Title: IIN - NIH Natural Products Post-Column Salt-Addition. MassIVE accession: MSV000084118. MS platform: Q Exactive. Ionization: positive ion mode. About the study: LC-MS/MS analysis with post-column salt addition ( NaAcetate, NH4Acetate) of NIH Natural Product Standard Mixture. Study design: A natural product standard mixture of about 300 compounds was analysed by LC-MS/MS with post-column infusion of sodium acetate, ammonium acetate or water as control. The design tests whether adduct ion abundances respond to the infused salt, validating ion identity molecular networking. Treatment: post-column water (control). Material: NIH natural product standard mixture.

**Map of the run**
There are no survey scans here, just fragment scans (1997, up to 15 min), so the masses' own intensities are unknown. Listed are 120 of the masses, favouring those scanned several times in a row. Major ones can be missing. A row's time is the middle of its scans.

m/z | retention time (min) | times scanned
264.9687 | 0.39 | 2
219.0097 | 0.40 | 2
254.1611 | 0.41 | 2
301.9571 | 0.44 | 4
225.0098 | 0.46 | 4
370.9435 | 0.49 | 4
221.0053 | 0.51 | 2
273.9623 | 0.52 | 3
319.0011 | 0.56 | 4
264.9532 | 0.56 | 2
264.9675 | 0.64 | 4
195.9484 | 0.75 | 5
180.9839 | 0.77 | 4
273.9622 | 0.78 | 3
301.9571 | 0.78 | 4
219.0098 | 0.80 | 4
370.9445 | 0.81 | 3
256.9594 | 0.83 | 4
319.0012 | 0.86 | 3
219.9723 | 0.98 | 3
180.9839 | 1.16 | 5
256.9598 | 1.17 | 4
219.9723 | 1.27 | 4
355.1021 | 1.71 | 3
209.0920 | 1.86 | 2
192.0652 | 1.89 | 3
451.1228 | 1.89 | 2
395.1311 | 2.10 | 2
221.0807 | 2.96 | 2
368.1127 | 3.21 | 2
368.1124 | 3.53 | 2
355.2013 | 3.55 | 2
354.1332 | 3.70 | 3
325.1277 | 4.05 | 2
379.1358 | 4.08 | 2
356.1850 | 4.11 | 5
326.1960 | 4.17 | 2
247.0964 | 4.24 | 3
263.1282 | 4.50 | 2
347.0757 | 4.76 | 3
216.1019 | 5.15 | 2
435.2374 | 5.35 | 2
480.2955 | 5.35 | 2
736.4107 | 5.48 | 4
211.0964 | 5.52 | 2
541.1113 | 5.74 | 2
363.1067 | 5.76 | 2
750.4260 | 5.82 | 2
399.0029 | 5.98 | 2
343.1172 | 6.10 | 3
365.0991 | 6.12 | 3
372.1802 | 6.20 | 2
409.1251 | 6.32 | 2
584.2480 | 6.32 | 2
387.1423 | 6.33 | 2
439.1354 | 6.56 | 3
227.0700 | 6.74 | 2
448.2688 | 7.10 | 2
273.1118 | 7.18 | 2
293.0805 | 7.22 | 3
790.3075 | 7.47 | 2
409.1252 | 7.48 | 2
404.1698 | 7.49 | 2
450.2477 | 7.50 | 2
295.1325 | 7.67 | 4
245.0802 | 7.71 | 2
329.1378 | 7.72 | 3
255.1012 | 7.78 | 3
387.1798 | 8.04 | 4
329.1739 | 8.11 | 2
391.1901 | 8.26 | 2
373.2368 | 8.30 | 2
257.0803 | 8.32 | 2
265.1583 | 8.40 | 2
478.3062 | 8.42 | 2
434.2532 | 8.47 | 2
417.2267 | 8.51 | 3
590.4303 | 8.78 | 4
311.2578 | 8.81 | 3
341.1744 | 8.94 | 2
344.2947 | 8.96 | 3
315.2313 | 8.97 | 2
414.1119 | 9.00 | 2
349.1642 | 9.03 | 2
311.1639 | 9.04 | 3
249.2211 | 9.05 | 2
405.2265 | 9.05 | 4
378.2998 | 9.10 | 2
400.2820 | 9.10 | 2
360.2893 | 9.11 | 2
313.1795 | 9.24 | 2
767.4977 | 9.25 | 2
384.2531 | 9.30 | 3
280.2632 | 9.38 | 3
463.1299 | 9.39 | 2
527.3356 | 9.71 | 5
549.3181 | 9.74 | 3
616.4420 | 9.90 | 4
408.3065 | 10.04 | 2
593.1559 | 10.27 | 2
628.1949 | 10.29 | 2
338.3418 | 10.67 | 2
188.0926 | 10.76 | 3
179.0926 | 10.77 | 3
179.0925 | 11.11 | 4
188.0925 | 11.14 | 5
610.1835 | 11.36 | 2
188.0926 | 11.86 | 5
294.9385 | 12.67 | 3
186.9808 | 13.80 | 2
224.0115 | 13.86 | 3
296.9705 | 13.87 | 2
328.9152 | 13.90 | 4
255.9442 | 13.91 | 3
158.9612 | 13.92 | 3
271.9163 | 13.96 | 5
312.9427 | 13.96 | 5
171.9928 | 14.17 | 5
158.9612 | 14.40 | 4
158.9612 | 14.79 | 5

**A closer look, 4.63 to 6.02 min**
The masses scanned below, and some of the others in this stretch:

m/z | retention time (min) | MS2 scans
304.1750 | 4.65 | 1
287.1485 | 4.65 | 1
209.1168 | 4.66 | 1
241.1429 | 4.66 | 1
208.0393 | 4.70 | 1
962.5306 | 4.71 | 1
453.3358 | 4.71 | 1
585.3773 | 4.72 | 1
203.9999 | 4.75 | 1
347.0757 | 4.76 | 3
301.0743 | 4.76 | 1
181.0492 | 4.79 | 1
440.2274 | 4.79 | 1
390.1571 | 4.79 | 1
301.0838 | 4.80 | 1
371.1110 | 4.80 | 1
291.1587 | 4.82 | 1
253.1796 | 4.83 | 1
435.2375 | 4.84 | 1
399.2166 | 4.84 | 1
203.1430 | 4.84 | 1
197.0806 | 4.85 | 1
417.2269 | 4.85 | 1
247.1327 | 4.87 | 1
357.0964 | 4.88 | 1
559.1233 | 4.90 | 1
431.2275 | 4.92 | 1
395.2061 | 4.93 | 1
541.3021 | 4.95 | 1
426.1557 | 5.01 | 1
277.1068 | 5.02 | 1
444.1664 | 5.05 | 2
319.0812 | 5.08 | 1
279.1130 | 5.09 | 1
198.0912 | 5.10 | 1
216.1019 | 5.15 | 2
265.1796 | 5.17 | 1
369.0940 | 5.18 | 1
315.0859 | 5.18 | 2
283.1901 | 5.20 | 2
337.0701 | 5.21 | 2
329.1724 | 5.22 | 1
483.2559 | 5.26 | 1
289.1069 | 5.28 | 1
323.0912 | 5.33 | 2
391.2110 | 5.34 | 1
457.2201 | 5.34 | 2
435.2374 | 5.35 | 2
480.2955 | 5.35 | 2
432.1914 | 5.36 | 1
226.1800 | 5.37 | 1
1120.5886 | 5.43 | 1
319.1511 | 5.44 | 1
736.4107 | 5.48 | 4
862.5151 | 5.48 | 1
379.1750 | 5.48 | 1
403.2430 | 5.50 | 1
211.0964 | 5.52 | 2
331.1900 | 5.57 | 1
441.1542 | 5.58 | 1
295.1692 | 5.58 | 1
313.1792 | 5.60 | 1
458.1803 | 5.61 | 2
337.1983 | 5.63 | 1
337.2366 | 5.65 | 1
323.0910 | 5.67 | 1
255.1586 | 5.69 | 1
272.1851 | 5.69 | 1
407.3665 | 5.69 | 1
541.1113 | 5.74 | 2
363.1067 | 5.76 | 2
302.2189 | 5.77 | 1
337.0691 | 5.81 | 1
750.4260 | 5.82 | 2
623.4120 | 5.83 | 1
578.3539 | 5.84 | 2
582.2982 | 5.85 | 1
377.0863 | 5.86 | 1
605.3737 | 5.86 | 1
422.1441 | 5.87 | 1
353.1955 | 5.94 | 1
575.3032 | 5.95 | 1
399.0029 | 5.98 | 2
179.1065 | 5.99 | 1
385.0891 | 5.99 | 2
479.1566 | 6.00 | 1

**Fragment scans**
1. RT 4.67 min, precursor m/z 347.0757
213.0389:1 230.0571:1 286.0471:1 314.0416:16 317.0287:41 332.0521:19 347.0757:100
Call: Ion formula C17H15O8+; adduct and structure open. Likely class: Flavonoids.
Peaks: 314.0416 = C16H10O7+• | 317.0287 = C15H9O8+ loss of C2H6 | 332.0521 = C16H12O8+• | 347.0757 = C17H15O8+ (precursor)

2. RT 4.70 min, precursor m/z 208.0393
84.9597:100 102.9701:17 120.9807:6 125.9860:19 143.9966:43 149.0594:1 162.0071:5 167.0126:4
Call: Probably not a sample metabolite as such: calcium adduct ion, CaC7H10N3O2+.

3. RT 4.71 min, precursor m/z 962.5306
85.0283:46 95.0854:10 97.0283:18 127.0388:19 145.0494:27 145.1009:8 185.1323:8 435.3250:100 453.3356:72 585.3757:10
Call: Level 2: C47H76O19 | [M+NH4]+ | CC(=CCCC(C)C1CC(O)C2(C)C3CCC4C(C)(C)C(OC5OC(COC6OCC(O)C(O)C6O)C(O)C(O)C5O)CCC45CC35CC(O)C12C)C(=O)OC1OC(CO)C(O)C(O)C1O No standard was run, so an isomer is possible. Class: Lipids and lipid-like molecules > Steroids and steroid derivatives.
Peaks: 85.0283 = C4H5O2+ | 95.0854 = C7H11+ | 97.0283 = C5H5O2+ | 127.0388 = C6H7O3+ | 145.0494 = C6H9O4+ | 145.1009 = C11H13+ | 185.1323 = C14H17+ | 435.3250 = C30H43O2+ | 453.3356 = C30H45O3+

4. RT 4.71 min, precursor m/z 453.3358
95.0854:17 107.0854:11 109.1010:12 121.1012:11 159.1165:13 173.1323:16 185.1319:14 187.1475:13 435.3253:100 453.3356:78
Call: Ion formula C30H45O3+; adduct and structure open.
Peaks: 95.0854 = C7H11+ | 107.0854 = C8H11+ | 109.1010 = C8H13+ | 121.1012 = C9H13+ | 159.1165 = C12H15+ | 173.1323 = C13H17+ | 185.1319 = C14H17+ | 187.1475 = C14H19+ | 435.3253 = C30H43O2+ loss of H2O | 453.3356 = C30H45O3+ (precursor)

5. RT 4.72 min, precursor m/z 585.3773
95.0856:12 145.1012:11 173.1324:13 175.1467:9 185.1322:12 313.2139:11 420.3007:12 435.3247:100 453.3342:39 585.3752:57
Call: Ion formula C35H53O7+; adduct and structure open.
Peaks: 95.0856 = C7H11+ | 145.1012 = C11H13+ | 173.1324 = C13H17+ | 185.1322 = C14H17+ | 420.3007 = C29H40O2+• | 435.3247 = C30H43O2+ | 453.3342 = C30H45O3+ | 585.3752 = C35H53O7+ (precursor)
Candidates, with the chance of each: 6% Cimigenol 3-O-xylopyranoside, CC1CC2OC3(OC2C(C)(C)O)C1C1(C)CCC24CC25CCC(OC2OCC(O)C(O)C2O)C(C)(C)C5CCC4C1(C)C3O as [M+H-2H2O]+ | 4% UNII-HKA5772VF6, C=C(C)C1OC23OC1CC(C)C2C1(C)CCC24CC25CCC(OC2OCC(O)C(O)C2O)C(C)(C)C5CCC4C1(C)C3O as [M+H-H2O]+ | 90% something else

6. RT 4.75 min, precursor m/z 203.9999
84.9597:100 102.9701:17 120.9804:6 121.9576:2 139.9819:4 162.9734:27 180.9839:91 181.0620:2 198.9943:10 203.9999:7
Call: Likely inorganic or metal-containing ion.

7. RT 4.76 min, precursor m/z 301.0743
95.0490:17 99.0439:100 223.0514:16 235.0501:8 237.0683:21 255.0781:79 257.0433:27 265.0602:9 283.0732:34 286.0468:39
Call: Fragments with one fitting formula: 99.0439 C5H7O2+, 95.0490 C6H7O+.

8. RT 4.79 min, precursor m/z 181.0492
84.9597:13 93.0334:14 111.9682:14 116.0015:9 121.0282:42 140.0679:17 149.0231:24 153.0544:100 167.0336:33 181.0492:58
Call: Ion formula C9H9O4+; adduct and structure open.
Peaks: 93.0334 = C6H5O+ loss of C3H4O3 | 121.0282 = C7H5O2+ loss of C2H4O2 | 149.0231 = C8H5O3+ loss of CH4O | 153.0544 = C8H9O3+ loss of CO | 167.0336 = C8H7O4+ loss of CH2 | 181.0492 = C9H9O4+ (precursor)
Candidates for C9H10O5 [M+H-H2O]+, with the chance of each: 13% 2-(5-methoxycarbonylfuran-2-yl)propanoic acid, COC(=O)c1ccc(C(C)C(=O)O)o1 | 87% something else

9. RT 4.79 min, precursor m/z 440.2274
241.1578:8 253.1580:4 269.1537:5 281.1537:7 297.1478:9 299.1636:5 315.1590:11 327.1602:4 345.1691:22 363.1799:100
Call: Likely formula C22H30O8 ([M+NH4]+, ion C22H34NO8+). Likely class: Prenol lipids.
Peaks: 241.1578 = C17H21O+ | 281.1537 = C19H21O2+ | 297.1478 = C19H21O3+ | 299.1636 = C19H23O3+ | 315.1590 = C19H23O4+ | 345.1691 = C20H25O5+ | 363.1799 = C20H27O6+ loss of C2H7NO2

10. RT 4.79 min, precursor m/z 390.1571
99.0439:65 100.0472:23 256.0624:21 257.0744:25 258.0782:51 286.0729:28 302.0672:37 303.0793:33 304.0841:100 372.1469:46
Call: Precursor loses H2O to 372.1469. Fragments with one fitting formula: 99.0439 C5H7O2+.

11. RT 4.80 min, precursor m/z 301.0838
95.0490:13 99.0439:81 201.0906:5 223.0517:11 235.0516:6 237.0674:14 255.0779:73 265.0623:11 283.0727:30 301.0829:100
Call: Candidate ion formulas, none certain: C13H18O6P+, score 0.64; C14H18ClO5+, score 0.30. If right, neutral C13H17O6P, [M+H]+. Assuming C13H18O6P+: peaks explained: 283.0727 C13H16O5P+, 265.0623 C13H14O4P+, 255.0779 C12H16O4P+, 237.0674 C12H14O3P+, 235.0516 C12H12O3P+, 223.0517 C11H12O3P+, 201.0906 C13H13O2+, 99.0439 C5H7O2+, 95.0490 C6H7O+. Precursor loses H2O to 283.0727, 2 H2O to 265.0623, CH2O2 to 255.0779, CH2O2 + H2O to 237.0674.

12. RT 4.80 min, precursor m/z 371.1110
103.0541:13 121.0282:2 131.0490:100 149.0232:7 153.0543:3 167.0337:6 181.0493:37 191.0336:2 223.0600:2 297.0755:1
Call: Likely formula C20H18O7 ([M+H]+, ion C20H19O7+).
Peaks: 103.0541 = C8H7+ | 131.0490 = C9H7O+ | 149.0232 = C8H5O3+ | 167.0337 = C8H7O4+ | 181.0493 = C9H9O4+

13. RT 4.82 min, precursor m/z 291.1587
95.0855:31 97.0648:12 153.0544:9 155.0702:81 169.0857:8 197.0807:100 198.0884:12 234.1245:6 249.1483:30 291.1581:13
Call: Ion formula C17H23O4+; adduct and structure open. Likely class: Pyrans.
Peaks: 95.0855 = C7H11+ | 97.0648 = C6H9O+ | 153.0544 = C8H9O3+ | 155.0702 = C8H11O3+ | 169.0857 = C9H13O3+ | 197.0807 = C10H13O4+ loss of C7H10 | 198.0884 = C10H14O4+• | 249.1483 = C15H21O3+ loss of C2H2O | 291.1581 = C17H23O4+ (precursor)

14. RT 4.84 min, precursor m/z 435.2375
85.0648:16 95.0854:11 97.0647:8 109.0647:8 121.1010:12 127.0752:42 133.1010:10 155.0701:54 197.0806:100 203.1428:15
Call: [M+H]+ of C24H34O7; probably Verrucosidinol, COc1c(C)c(C(C)(O)C(O)C(C)=CC(C)=CC2(C)OC(C)C3(C)OC23)oc(=O)c1C or a near isomer. Likely class: Pyrans.
Peaks: 85.0648 = C5H9O+ | 95.0854 = C7H11+ | 97.0647 = C6H9O+ | 109.0647 = C7H9O+ | 121.1010 = C9H13+ | 127.0752 = C7H11O2+ | 133.1010 = C10H13+ | 155.0701 = C8H11O3+ | 197.0806 = C10H13O4+ | 203.1428 = C14H19O+

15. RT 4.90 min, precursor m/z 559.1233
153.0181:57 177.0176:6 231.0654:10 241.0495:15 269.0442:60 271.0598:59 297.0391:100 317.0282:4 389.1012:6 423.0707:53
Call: [M+H]+ of C30H22O11; probably Garcinia biflavonoid 1, O=C1c2c(O)cc(O)c(C3C(=O)c4c(O)cc(O)cc4OC3c3ccc(O)cc3)c2OC(c2ccc(O)cc2)C1O or a near isomer. Likely class: Flavonoids.
Peaks: 153.0181 = C7H5O4+ | 177.0176 = C9H5O4+ | 231.0654 = C13H11O4+ | 241.0495 = C14H9O4+ | 269.0442 = C15H9O5+ | 271.0598 = C15H11O5+ | 297.0391 = C16H9O6+ | 317.0282 = C15H9O8+ | 389.1012 = C23H17O6+ | 423.0707 = C22H15O9+
Candidates for C30H22O11 [M+H]+, with the chance of each: 27% Garcinia biflavonoid 1, O=C1c2c(O)cc(O)c(C3C(=O)c4c(O)cc(O)cc4OC3c3ccc(O)cc3)c2OC(c2ccc(O)cc2)C1O | 16% O=C1CC(c2ccc(O)c(O)c2)Oc2c1c(O)cc(O)c2C1C(=O)c2c(O)cc(O)cc2OC1c1ccc(O)cc1 | 4% O=C1c2c(O)cc(O)cc2OC(c2ccc(O)cc2)C1c1c(O)cc2c(c1O)C(=O)C(O)(Cc1ccc(O)cc1)O2 | 3% O=C(C(O)=Cc1ccc(O)cc1)c1c(O)cc(O)c(C2C(=O)c3c(O)cc(O)cc3OC2c2ccc(O)cc2)c1O | 50% something else

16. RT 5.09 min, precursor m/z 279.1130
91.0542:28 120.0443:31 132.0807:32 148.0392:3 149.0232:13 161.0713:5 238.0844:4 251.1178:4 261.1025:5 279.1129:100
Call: Putatively 3-benzylidene-4-methyl-1H-1,4-benzodiazepine-2,5-dione (C17H14N2O2, [M+H]+): CN1C(=O)c2ccccc2N=C(O)C1=Cc1ccccc1. Compound class: Organoheterocyclic compounds / Benzodiazepines.
Peaks: 91.0542 = C7H7+ benzyl/tropylium | 120.0443 = C7H6NO+ | 132.0807 = C9H10N+ | 148.0392 = C8H6NO2+ | 161.0713 = C9H9N2O+ | 251.1178 = C16H15N2O+ loss of CO | 261.1025 = C17H13N2O+ loss of H2O | 279.1129 = C17H15N2O2+ (precursor)

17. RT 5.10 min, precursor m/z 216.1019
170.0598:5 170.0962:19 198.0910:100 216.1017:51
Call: Likely formula C13H13NO2 ([M+H]+, ion C13H14NO2+).
Peaks: 170.0598 = C11H8NO+ loss of C2H6O | 170.0962 = C12H12N+ loss of CH2O2 | 198.0910 = C13H12NO+ loss of H2O | 216.1017 = C13H14NO2+ (precursor)

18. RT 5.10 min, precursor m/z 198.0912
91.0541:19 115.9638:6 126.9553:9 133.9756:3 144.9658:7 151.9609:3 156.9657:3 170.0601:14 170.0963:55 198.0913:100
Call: Elutes with scan 17, and together they fit one molecule, C13H13NO2, as [M+H]+ there and [M+H-H2O]+ here. That would make the ion C13H12NO+.
Peaks: 91.0541 = C7H7+ | 170.0601 = C11H8NO+ loss of C2H4 | 170.0963 = C12H12N+ loss of CO | 198.0913 = C13H12NO+ (precursor)

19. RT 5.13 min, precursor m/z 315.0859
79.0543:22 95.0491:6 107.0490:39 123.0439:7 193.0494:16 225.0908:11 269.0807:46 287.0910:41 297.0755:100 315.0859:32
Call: Ion formula C17H15O6+; adduct and structure open.
Peaks: 79.0543 = C6H7+ | 95.0491 = C6H7O+ | 107.0490 = C7H7O+ | 123.0439 = C7H7O2+ | 193.0494 = C10H9O4+ | 225.0908 = C15H13O2+ loss of C2H2O4 | 269.0807 = C16H13O4+ loss of CH2O2 | 287.0910 = C16H15O5+ loss of CO | 297.0755 = C17H13O5+ loss of H2O | 315.0859 = C17H15O6+ (precursor)

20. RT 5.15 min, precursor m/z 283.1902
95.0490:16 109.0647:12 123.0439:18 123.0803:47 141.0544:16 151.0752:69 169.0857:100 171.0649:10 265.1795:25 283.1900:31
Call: Ion formula C16H27O4+; adduct and structure open.
Peaks: 95.0490 = C6H7O+ | 109.0647 = C7H9O+ | 123.0439 = C7H7O2+ | 123.0803 = C8H11O+ | 141.0544 = C7H9O3+ | 151.0752 = C9H11O2+ | 169.0857 = C9H13O3+ | 171.0649 = C8H11O4+ | 265.1795 = C16H25O3+ loss of H2O | 283.1900 = C16H27O4+ (precursor)

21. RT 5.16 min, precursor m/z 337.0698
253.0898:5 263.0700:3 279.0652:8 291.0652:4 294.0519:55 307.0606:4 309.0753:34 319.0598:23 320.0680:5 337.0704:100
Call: Ion formula C19H13O6+; adduct and structure open.
Peaks: 263.0700 = C17H11O3+ loss of C2H2O3 | 279.0652 = C17H11O4+ loss of C2H2O2 | 291.0652 = C18H11O4+ loss of CH2O2 | 294.0519 = C17H10O5+• | 307.0606 = C18H11O5+ loss of CH2O | 309.0753 = C18H13O5+ loss of CO | 319.0598 = C19H11O5+ loss of H2O | 337.0704 = C19H13O6+ (precursor)

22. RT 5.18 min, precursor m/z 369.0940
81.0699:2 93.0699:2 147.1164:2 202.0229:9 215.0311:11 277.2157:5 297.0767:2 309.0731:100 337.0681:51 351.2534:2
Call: Likely formula C18H18O7 ([M+Na]+, ion C18H18NaO7+).
Peaks: 215.0311 = C10H8NaO4+ | 309.0731 = C16H14NaO5+ loss of C2H4O2 | 337.0681 = C17H14NaO6+ loss of CH4O
Candidates for C18H18O7 [M+Na]+, with the chance of each: 16% COCc1c(O)cc(C)cc1Oc1c(C)c2c(c(O)c1O)C(=O)OC2 | 84% something else

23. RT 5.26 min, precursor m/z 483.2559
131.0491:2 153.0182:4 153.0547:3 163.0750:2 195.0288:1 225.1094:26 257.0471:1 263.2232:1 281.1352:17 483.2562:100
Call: Likely formula C23H40O9 ([M+Na]+, ion C23H40NaO9+).
Peaks: 131.0491 = C9H7O+ | 153.0182 = C7H5O4+ | 153.0547 = C8H9O3+ | 163.0750 = C10H11O2+ | 195.0288 = C9H7O5+ | 225.1094 = C10H18NaO4+ | 281.1352 = C13H22NaO5+ | 483.2562 = C23H40NaO9+ (precursor)

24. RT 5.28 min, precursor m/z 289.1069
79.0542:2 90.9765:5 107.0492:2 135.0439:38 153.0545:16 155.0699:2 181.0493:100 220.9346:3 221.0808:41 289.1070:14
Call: Ion formula C16H17O5+; adduct and structure open.
Peaks: 135.0439 = C8H7O2+ | 153.0545 = C8H9O3+ | 181.0493 = C9H9O4+ | 221.0808 = C12H13O4+ loss of C4H4O | 289.1070 = C16H17O5+ (precursor)
Candidates for C16H16O5 [M+H]+, with the chance of each: 14% COc1cc2c(cc1OC)C(=O)CC(C)(c1ccco1)O2 (in silico) | 86% something else

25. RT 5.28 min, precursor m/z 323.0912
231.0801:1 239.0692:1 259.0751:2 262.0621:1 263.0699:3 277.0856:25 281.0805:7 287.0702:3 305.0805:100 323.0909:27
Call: Level 2: Tetrangomycin | C19H14O5 | [M+H]+ | CC1(O)CC(=O)c2c(ccc3c2C(=O)c2cccc(O)c2C3=O)C1. Belongs to Phenylpropanoids and polyketides / Angucyclines.
Peaks: 231.0801 = C17H11O+ loss of C2H4O4 | 239.0692 = C15H11O3+ loss of C4H4O2 | 259.0751 = C18H11O2+ loss of CH2O2 + H2O | 263.0699 = C17H11O3+ loss of C2H4O2 | 277.0856 = C18H13O3+ loss of CH2O2 | 281.0805 = C17H13O4+ loss of C2H2O | 287.0702 = C19H11O3+ loss of 2 H2O | 305.0805 = C19H13O4+ loss of H2O | 323.0909 = C19H15O5+ (precursor)

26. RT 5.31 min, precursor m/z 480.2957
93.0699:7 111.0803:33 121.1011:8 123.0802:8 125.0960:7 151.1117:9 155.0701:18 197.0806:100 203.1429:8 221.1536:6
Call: Level 3: related to the [M+NH4]+ ion of Verrucosidinol, COc1c(C)c(C(C)(O)C(O)C(C)=CC(C)=CC2(C)OC(C)C3(C)OC23)oc(=O)c1C, with +C2H4 (+28.0313 Da). Formula C26H38O7, [M+NH4]+. The scaffold is a hypothesis.
Peaks: 93.0699 = C7H9+ | 111.0803 = C7H11O+ | 121.1011 = C9H13+ | 123.0802 = C8H11O+ | 125.0960 = C8H13O+ | 151.1117 = C10H15O+ | 155.0701 = C8H11O3+ | 197.0806 = C10H13O4+ | 203.1429 = C14H19O+ | 221.1536 = C14H21O2+

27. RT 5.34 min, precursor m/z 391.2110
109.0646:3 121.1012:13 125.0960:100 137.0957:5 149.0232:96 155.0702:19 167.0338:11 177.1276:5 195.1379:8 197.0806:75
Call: Ion formula C22H31O6+; adduct and structure open.
Peaks: 121.1012 = C9H13+ | 125.0960 = C8H13O+ | 137.0957 = C9H13O+ | 149.0232 = C8H5O3+ | 155.0702 = C8H11O3+ | 167.0338 = C8H7O4+ | 177.1276 = C12H17O+ | 195.1379 = C12H19O2+ | 197.0806 = C10H13O4+

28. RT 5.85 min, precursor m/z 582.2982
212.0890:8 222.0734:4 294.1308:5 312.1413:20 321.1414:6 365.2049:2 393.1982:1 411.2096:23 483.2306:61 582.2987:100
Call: C26H45N3O10, [M+Na]+, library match (level 2). SMILES O=C(OC(C)C(=O)NC(C(=O)O)C(C)C)C(NC(=O)C(OC(=O)C(NC(=O)C(C)O)C(C)C)C(C)C)C(C)C. (Organic acids and derivatives / Peptidomimetics).
Peaks: 212.0890 = C8H15NNaO4+ | 222.0734 = C9H13NNaO4+ | 294.1308 = C13H21NNaO5+ | 312.1413 = C13H23NNaO6+ | 321.1414 = C14H22N2NaO5+ | 365.2049 = C17H30N2NaO5+ | 393.1982 = C18H30N2NaO6+ | 411.2096 = C18H32N2NaO7+ | 483.2306 = C21H36N2NaO9+ loss of C5H9NO | 582.2987 = C26H45N3NaO10+ (precursor)

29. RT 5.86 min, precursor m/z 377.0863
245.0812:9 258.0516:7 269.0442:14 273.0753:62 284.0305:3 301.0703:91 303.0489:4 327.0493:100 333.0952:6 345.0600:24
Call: Ion formula C18H17O9+; adduct and structure open.
Peaks: 245.0812 = C14H13O4+ | 269.0442 = C15H9O5+ | 273.0753 = C15H13O5+ | 301.0703 = C16H13O6+ loss of C2H4O3 | 303.0489 = C15H11O7+ loss of C3H6O2 | 327.0493 = C17H11O7+ | 345.0600 = C17H13O8+ loss of CH4O

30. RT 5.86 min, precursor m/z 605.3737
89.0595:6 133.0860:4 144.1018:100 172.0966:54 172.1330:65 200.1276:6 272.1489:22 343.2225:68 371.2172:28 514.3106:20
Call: Likely formula C28H49N3O10 ([M+NH4]+, ion C28H53N4O10+). Likely class: Peptidomimetics.
Peaks: 89.0595 = C4H9O2+ | 144.1018 = C7H14NO2+ | 172.0966 = C8H14NO3+ | 172.1330 = C9H18NO2+ | 200.1276 = C10H18NO3+ | 272.1489 = C13H22NO5+ | 343.2225 = C17H31N2O5+ | 371.2172 = C18H31N2O6+ | 514.3106 = C25H44N3O8+ loss of C3H9NO2
Candidates for C28H49N3O10 [M+NH4]+, with the chance of each: 18% CCOC(=O)C(NC(=O)C(C)OC(=O)C(NC(=O)C(OC(=O)C(NC(=O)C(C)O)C(C)C)C(C)C)C(C)C)C(C)C (in silico) | 3% CC(O)C(=O)NC(C(=O)OC(C(=O)NC(C(=O)OC(C(=O)NC(C(=O)O)C(C)C)C(C)C)C(C)C)C(C)C)C(C)C (in silico) | 79% something else

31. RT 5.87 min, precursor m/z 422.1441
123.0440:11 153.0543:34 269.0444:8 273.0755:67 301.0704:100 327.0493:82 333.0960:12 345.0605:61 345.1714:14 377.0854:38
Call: Ion formula C20H24NO9+; adduct and structure open.
Peaks: 123.0440 = C7H7O2+ | 153.0543 = C8H9O3+ | 273.0755 = C15H13O5+ | 301.0704 = C16H13O6+ | 327.0493 = C17H11O7+ | 333.0960 = C17H17O7+ loss of C3H7NO2 | 345.0605 = C17H13O8+ | 377.0854 = C18H17O9+ loss of C2H7N

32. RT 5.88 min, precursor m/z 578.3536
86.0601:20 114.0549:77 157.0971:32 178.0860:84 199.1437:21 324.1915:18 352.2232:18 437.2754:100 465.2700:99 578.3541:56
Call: C29H47N5O7, seen as [M+H]+. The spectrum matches destruxin A, C=CCC1OC(=O)CCNC(=O)C(C)N(C)C(=O)C(C(C)C)N(C)C(=O)C(C(C)CC)NC(=O)C2CCCN2C1=O (MSI level 2). Isomers are not excluded. Class: Organic acids and derivatives / Peptidomimetics.
Peaks: 86.0601 = C4H8NO+ | 114.0549 = C5H8NO2+ | 157.0971 = C7H13N2O2+ | 178.0860 = C10H12NO2+ | 199.1437 = C10H19N2O2+ | 324.1915 = C16H26N3O4+ | 352.2232 = C18H30N3O4+ | 437.2754 = C22H37N4O5+ | 465.2700 = C23H37N4O6+ | 578.3541 = C29H48N5O7+ (precursor)

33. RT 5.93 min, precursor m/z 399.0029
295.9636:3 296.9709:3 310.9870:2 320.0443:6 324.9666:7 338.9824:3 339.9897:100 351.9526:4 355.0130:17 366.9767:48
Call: Likely formula C17H12Cl2O7 ([M+H]+, ion C17H13Cl2O7+). Likely class: Benzofurans.
Peaks: 324.9666 = C14H7Cl2O5+ loss of C3H6O2 | 339.9897 = C15H10Cl2O5+• | 355.0130 = C16H13Cl2O5+ loss of CO2 | 366.9767 = C16H9Cl2O6+ loss of CH4O
Candidates for C17H12Cl2O7 [M+H]+, with the chance of each: 27% Geodin, COC(=O)C1=CC(=O)C=C(OC)C12Oc1c(Cl)c(C)c(Cl)c(O)c1C2=O | 4% COC(=O)C1=CC(=O)C=C(C)C12Oc1c(Cl)c(OC)c(Cl)c(O)c1C2=O (in silico) | 69% something else

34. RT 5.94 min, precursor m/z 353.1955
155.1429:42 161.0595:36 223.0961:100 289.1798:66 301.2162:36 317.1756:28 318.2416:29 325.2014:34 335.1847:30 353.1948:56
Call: Ion formula C19H29O6+; adduct and structure open.
Peaks: 155.1429 = C10H19O+ | 161.0595 = C10H9O2+ | 223.0961 = C12H15O4+ | 289.1798 = C18H25O3+ loss of CH2O2 + H2O | 325.2014 = C18H29O5+ loss of CO | 335.1847 = C19H27O5+ loss of H2O | 353.1948 = C19H29O6+ (precursor)

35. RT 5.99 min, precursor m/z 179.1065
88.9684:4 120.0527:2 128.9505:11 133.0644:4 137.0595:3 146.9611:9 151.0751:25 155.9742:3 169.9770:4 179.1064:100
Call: Likely formula C11H14O2 ([M+H]+, ion C11H15O2+).
Peaks: 133.0644 = C9H9O+ loss of C2H6O | 137.0595 = C8H9O2+ loss of C3H6 | 151.0751 = C9H11O2+ loss of C2H4 | 179.1064 = C11H15O2+ (precursor)

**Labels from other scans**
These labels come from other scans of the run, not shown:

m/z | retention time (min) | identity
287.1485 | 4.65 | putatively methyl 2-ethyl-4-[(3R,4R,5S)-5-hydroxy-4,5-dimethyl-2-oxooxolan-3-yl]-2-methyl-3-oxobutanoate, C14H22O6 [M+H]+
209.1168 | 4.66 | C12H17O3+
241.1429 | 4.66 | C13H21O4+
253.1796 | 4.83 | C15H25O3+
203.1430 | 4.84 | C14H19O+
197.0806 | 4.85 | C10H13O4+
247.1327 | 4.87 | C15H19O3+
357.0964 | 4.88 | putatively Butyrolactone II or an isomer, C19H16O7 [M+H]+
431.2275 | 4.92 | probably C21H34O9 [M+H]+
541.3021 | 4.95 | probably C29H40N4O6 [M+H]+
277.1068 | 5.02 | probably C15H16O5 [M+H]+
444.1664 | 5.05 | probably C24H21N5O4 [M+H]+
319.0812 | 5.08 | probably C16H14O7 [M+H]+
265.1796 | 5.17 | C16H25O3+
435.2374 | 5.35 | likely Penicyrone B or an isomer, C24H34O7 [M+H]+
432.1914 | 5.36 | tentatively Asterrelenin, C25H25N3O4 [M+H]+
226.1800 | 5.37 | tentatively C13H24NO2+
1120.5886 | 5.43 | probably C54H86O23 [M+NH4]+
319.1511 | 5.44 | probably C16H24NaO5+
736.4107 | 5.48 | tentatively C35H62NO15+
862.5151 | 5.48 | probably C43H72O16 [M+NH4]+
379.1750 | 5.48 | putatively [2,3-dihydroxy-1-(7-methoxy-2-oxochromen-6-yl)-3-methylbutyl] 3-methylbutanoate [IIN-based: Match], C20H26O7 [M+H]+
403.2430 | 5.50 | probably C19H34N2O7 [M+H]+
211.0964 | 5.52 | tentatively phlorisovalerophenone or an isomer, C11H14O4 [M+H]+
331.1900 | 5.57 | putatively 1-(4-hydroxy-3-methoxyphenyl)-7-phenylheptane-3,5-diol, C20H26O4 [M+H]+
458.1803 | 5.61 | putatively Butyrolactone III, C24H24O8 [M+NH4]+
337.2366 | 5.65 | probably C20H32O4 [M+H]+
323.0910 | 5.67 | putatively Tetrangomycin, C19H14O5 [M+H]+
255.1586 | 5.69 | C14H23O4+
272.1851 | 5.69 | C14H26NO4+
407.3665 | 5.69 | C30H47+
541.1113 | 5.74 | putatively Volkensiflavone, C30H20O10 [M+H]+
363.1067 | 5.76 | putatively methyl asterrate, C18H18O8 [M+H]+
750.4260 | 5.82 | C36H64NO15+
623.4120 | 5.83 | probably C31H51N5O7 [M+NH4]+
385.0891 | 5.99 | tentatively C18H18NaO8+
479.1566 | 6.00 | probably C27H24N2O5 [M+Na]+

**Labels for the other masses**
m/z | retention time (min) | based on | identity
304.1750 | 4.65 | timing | probably [M+NH4]+ of the molecule that gives 287.1485 (C14H22O6)
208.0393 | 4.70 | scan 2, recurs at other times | probably a calcium adduct ion (perhaps background, or a peak's tail)
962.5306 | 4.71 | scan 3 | putatively CC(=CCCC(C)C1CC(O)C2(C)C3CCC4C(C)(C)C(OC5OC(COC6OCC(O)C(O)C6O)C(O)C(O)C5O)CCC45CC35CC(O)C12C)C(=O)OC1OC(CO)C(O)C(O)C1O or an isomer, C47H76O19 [M+NH4]+
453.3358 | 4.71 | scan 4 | C30H45O3+
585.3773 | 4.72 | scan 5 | C35H53O7+
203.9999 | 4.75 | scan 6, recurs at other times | probably an inorganic or metal-containing ion (perhaps background, or a peak's tail)
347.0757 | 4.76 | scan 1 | C17H15O8+
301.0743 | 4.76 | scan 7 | unknown
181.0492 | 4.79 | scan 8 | C9H9O4+
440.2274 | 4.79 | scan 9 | probably C22H30O8 [M+NH4]+
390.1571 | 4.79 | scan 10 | unknown
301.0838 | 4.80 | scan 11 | unknown
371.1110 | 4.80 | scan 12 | probably C20H18O7 [M+H]+
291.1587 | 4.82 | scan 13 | C17H23O4+
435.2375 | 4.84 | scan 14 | likely Verrucosidinol or an isomer, C24H34O7 [M+H]+
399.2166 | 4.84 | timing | probably [M+H-2H2O]+ of the molecule that gives 435.2375 (likely Verrucosidinol or an isomer)
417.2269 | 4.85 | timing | probably [M+H-H2O]+ of the molecule that gives 435.2375 (likely Verrucosidinol or an isomer)
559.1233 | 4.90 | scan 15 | likely Garcinia biflavonoid 1 or an isomer, C30H22O11 [M+H]+
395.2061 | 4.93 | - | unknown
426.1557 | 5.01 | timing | probably [M+H-H2O]+ of the molecule that gives 444.1664 (C24H21N5O4)
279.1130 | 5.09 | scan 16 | putatively 3-benzylidene-4-methyl-1H-1,4-benzodiazepine-2,5-dione, C17H14N2O2 [M+H]+
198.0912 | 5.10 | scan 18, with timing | probably [M+H-H2O]+ of the molecule that gives 216.1019 (C13H13NO2)
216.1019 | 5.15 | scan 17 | probably C13H13NO2 [M+H]+
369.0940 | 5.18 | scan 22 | probably C18H18O7 [M+Na]+
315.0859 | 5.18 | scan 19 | C17H15O6+
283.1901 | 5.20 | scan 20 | C16H27O4+
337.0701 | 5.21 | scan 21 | C19H13O6+
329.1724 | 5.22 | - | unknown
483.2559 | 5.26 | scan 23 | probably C23H40O9 [M+Na]+
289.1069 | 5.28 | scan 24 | C16H17O5+
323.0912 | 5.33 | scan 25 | putatively Tetrangomycin, C19H14O5 [M+H]+
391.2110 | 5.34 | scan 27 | C22H31O6+
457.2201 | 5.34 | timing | probably [M+Na]+ of the molecule that gives 435.2374 (likely Penicyrone B or an isomer)
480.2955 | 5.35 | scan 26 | probably C26H38O7 [M+NH4]+
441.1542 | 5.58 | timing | probably [M+H]+ of the molecule that gives 458.1803 (putatively Butyrolactone III)
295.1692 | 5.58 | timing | probably [M+H-2H2O]+ of the molecule that gives 331.1900 (C20H26O4)
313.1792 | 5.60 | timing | probably [M+H-H2O]+ of the molecule that gives 331.1900 (C20H26O4)
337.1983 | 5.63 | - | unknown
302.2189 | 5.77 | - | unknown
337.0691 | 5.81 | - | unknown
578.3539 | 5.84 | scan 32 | putatively destruxin A or an isomer, C29H47N5O7 [M+H]+
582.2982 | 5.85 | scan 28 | putatively CC(O)C(=O)NC(C(=O)OC(C(=O)NC(C(=O)OC(C)C(=O)NC(C(=O)O)C(C)C)C(C)C)C(C)C)C(C)C, C26H45N3O10 [M+Na]+
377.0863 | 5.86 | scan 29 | C18H17O9+
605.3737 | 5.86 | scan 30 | probably C28H49N3O10 [M+NH4]+
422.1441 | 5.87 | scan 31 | C20H24NO9+
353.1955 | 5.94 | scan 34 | C19H29O6+
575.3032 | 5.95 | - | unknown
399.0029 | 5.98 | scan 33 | probably C17H12Cl2O7 [M+H]+
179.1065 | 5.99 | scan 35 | probably C11H14O2 [M+H]+

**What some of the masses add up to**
- At 4.65 min, 2 masses probably come from one molecule, putatively methyl 2-ethyl-4-[(3R,4R,5S)-5-hydroxy-4,5-dimethyl-2-oxooxolan-3-yl]-2-methyl-3-oxobutanoate (C14H22O6): 287.1485 [M+H]+ and 304.1750 [M+NH4]+.
- At 4.84 min, 3 masses probably come from one molecule, likely Verrucosidinol or an isomer (C24H34O7): 435.2375 [M+H]+, 417.2269 [M+H-H2O]+ and 399.2166 [M+H-2H2O]+.
- At 5.05 min, 2 masses probably come from one molecule, C24H21N5O4: 444.1664 [M+H]+ and 426.1557 [M+H-H2O]+.
- At 5.15 min, 2 masses probably come from one molecule, C13H13NO2: 216.1019 [M+H]+ and 198.0912 [M+H-H2O]+.
- At 5.35 min, 2 masses probably come from one molecule, likely Penicyrone B or an isomer (C24H34O7): 435.2374 [M+H]+ and 457.2201 [M+Na]+.
- At 5.57 min, 3 masses probably come from one molecule, putatively 1-(4-hydroxy-3-methoxyphenyl)-7-phenylheptane-3,5-diol (C20H26O4): 331.1900 [M+H]+, 313.1792 [M+H-H2O]+ and 295.1692 [M+H-2H2O]+.
- At 5.61 min, 2 masses probably come from one molecule, putatively Butyrolactone III (C24H24O8): 458.1803 [M+NH4]+ and 441.1542 [M+H]+.